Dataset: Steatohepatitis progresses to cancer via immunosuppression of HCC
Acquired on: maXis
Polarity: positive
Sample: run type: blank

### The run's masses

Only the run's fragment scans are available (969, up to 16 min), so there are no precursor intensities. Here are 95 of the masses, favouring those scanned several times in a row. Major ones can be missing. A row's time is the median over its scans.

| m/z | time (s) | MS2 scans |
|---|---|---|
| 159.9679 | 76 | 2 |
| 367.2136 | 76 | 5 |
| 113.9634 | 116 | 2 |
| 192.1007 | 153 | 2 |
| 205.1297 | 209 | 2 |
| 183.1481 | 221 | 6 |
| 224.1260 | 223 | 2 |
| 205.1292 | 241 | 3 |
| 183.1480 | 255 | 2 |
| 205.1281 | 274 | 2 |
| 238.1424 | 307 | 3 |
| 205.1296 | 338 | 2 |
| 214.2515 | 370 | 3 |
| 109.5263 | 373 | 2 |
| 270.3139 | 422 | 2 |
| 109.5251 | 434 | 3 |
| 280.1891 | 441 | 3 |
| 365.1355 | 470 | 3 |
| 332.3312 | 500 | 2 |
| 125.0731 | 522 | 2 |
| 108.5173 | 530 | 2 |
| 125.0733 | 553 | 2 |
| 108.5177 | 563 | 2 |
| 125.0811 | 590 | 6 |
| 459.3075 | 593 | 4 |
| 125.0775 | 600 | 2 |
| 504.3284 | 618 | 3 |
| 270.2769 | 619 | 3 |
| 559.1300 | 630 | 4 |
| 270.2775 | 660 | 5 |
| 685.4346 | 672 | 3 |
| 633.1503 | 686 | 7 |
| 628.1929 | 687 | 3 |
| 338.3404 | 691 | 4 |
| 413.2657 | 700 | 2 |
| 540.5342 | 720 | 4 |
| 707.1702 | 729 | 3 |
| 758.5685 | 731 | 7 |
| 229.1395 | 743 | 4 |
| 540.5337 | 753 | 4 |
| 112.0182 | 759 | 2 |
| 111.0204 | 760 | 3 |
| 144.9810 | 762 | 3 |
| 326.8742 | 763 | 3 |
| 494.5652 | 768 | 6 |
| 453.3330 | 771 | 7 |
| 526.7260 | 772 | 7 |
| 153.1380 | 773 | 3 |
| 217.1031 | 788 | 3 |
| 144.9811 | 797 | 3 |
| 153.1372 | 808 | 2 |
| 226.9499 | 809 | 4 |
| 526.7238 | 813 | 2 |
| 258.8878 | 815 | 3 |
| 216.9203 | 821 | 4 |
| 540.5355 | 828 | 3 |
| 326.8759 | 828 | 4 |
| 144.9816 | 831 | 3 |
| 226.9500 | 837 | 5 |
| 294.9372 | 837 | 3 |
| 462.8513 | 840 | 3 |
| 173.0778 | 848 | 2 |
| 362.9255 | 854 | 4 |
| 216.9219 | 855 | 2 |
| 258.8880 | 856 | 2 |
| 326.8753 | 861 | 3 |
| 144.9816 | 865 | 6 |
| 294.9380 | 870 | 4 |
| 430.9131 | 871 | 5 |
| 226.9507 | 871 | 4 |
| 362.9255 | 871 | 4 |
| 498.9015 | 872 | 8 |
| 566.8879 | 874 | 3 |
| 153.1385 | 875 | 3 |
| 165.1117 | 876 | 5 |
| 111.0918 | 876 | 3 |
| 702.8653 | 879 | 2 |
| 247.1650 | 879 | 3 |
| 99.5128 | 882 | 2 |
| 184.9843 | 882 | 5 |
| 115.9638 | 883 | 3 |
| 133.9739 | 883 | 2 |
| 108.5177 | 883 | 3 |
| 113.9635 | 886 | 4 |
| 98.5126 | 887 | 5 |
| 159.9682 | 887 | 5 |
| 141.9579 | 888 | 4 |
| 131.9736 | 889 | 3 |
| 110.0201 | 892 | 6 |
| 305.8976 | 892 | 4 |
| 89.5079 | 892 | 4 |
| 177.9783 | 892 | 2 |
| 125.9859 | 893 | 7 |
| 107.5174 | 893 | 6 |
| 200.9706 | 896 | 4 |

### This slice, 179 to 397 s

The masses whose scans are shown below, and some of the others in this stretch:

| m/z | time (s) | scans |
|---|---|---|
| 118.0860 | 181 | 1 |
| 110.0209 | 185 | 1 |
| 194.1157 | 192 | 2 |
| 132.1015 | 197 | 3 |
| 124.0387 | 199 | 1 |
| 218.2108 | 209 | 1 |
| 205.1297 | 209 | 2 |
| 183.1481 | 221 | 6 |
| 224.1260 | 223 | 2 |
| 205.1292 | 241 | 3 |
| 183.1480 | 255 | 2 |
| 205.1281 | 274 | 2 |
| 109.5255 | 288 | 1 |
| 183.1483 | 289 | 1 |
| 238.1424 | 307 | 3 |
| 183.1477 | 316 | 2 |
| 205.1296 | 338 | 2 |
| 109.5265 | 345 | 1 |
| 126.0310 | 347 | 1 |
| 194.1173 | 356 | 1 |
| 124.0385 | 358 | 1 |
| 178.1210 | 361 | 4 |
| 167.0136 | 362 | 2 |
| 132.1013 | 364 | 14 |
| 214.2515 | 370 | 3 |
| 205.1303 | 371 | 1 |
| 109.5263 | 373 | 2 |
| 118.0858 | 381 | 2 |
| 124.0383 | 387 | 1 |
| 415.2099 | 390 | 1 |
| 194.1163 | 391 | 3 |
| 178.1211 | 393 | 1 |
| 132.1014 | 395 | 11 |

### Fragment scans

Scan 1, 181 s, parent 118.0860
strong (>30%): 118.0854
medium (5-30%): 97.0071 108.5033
Best ion formula, uncertain: C5H12NO2+. This scan alone may not settle the call.

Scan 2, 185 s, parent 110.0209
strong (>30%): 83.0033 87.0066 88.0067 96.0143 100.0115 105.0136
Reads as inorganic or metal-containing ion. This scan alone may not settle the call. (p = 0.90)

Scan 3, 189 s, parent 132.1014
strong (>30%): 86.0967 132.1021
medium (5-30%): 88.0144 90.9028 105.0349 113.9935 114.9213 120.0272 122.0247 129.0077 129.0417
Likely formula C6H13NO2 ([M+H]+, ion C6H14NO2+). (p = 0.87). Class: Carboxylic acids and derivatives. This scan alone may not settle the call.
Peak formulas, by exact mass: 86.0967 C5H12N+; 132.1021 C6H14NO2+ (precursor)
Chance of each structure for C6H13NO2 [M+H]+: Leucine, CC(C)CC(N)C(=O)O, p=0.33; other, p=0.67

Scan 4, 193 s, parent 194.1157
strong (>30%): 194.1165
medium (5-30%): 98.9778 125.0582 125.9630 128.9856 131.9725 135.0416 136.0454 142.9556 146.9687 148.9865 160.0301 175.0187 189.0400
Best ion formula, uncertain: C11H16NO2+. This scan alone may not settle the call.

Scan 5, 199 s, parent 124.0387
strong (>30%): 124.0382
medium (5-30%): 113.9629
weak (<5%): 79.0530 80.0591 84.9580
Best ion formula, uncertain: C6H6NO2+.

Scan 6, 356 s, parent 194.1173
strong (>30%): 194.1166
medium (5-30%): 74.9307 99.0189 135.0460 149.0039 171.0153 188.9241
Best ion formula, uncertain: C11H16NO2+. This scan alone may not settle the call.

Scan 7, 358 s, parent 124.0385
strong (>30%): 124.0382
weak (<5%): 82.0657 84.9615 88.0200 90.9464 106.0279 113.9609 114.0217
Composition C6H6NO2+; not identified further. This scan alone may not settle the call.

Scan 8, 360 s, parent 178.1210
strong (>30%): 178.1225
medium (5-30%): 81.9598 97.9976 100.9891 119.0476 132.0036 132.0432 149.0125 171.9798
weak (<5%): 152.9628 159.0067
Composition C11H16NO+; not identified further. This scan alone may not settle the call.

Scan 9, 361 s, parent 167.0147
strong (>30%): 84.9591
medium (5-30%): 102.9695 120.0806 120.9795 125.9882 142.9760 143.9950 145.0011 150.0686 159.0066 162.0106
Reads as manganese adduct ion (MnC6H10NO+). (p = 0.63)

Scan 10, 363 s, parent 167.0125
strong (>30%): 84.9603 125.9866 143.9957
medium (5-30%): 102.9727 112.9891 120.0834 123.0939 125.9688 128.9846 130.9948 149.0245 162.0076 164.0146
Reads as inorganic or metal-containing ion. (p = 0.80)

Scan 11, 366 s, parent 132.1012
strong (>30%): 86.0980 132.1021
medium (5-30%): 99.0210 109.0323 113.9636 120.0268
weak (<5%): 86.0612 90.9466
Likely formula C6H13NO2 ([M+H]+, ion C6H14NO2+). (p = 0.89). Class: Carboxylic acids and derivatives. This scan alone may not settle the call.
Peak formulas, by exact mass: 86.0612 C4H8NO+; 86.0980 C5H12N+; 132.1021 C6H14NO2+ (precursor)
Chance of each structure for C6H13NO2 [M+H]+: Isoleucine, CCC(C)C(N)C(=O)O, p=0.25; Leucine, CC(C)CC(N)C(=O)O, p=0.04; other, p=0.71

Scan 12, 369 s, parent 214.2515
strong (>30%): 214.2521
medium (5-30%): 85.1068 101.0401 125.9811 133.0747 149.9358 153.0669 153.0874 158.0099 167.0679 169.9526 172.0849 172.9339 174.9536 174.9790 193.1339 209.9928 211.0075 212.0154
Best ion formula, uncertain: C14H32N+. This scan alone may not settle the call. Some main peaks are unassigned, so the spectrum may be mixed.

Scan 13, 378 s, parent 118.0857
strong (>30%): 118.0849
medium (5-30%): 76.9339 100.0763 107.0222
Composition C5H12NO2+; not identified further. (p = 0.90).
Peak formulas, by exact mass: 100.0763 C5H10NO+; 118.0849 C5H12NO2+ (precursor)

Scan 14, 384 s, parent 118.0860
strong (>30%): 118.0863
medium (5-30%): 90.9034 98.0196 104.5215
Best ion formula, uncertain: C5H12NO2+. This scan alone may not settle the call.

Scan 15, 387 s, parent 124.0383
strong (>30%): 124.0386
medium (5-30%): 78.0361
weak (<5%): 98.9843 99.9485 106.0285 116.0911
Composition C6H6NO2+; not identified further. This scan alone may not settle the call.

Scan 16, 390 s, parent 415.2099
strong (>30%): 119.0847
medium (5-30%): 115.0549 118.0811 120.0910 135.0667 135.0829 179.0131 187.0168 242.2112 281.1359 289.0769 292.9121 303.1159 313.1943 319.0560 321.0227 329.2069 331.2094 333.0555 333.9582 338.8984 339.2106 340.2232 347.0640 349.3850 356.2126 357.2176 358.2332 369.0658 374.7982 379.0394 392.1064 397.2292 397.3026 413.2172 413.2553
Best ion formula, uncertain: C24H31O6+. Some main peaks are unassigned, so the spectrum may be mixed.

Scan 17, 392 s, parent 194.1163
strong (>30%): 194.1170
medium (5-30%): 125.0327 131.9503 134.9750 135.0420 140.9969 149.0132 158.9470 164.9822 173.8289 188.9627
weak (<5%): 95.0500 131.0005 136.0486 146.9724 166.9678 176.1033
Best ion formula, uncertain: C11H16NO2+. This scan alone may not settle the call.

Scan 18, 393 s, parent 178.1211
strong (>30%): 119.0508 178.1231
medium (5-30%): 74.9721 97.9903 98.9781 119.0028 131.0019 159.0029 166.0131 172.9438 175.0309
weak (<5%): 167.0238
Best ion formula, uncertain: C11H16NO+. This scan alone may not settle the call.

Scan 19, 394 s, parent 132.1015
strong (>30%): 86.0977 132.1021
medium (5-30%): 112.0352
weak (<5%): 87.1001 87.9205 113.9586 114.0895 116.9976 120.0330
Tentatively Leucine, CC(C)CC(N)C(=O)O or a related isomer (C6H13NO2, [M+H]+). (p = 0.56). Class: Carboxylic acids and derivatives. This scan alone may not settle the call.
Peak formulas, by exact mass: 86.0977 C5H12N+; 114.0895 C6H12NO+; 132.1021 C6H14NO2+ (precursor)

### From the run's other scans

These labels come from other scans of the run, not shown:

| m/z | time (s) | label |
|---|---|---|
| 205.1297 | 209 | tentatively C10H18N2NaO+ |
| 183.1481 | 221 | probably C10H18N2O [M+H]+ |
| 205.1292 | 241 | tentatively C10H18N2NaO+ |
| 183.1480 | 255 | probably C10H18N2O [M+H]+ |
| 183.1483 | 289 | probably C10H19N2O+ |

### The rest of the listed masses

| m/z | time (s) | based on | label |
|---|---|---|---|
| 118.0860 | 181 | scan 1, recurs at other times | tentatively C5H12NO2+ (perhaps background, or a peak's tail) |
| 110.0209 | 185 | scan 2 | probably an inorganic or metal-containing ion |
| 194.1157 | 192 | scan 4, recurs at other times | tentatively C11H16NO2+ (perhaps background, or a peak's tail) |
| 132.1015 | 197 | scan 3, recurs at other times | probably C6H13NO2 [M+H]+ (perhaps background, or a peak's tail) |
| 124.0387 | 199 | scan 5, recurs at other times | tentatively C6H6NO2+ (perhaps background, or a peak's tail) |
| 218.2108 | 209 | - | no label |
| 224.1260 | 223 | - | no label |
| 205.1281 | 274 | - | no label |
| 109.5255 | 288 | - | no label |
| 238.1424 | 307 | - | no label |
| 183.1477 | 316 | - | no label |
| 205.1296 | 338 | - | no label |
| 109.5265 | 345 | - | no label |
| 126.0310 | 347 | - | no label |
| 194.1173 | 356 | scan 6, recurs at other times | tentatively C11H16NO2+ (perhaps background, or a peak's tail) |
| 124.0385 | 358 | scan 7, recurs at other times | probably C6H6NO2+ (perhaps background, or a peak's tail) |
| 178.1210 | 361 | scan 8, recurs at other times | probably C11H16NO+ (perhaps background, or a peak's tail) |
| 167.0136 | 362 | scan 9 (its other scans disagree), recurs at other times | probably a manganese adduct ion (perhaps background, or a peak's tail) |
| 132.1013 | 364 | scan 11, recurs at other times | probably C6H13NO2 [M+H]+ (perhaps background, or a peak's tail) |
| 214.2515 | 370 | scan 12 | tentatively C14H32N+ (the spectrum may be mixed) |
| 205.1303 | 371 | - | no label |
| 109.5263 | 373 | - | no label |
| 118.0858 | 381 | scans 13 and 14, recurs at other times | C5H12NO2+ (perhaps background, or a peak's tail) |
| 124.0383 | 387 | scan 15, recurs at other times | probably C6H6NO2+ (perhaps background, or a peak's tail) |
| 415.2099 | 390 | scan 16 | tentatively C24H31O6+ (the spectrum may be mixed) |
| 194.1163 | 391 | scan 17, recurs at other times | tentatively C11H16NO2+ (perhaps background, or a peak's tail) |
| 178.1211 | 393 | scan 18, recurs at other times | tentatively C11H16NO+ (perhaps background, or a peak's tail) |
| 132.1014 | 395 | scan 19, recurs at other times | tentatively Leucine or an isomer, C6H13NO2 [M+H]+ (perhaps background, or a peak's tail) |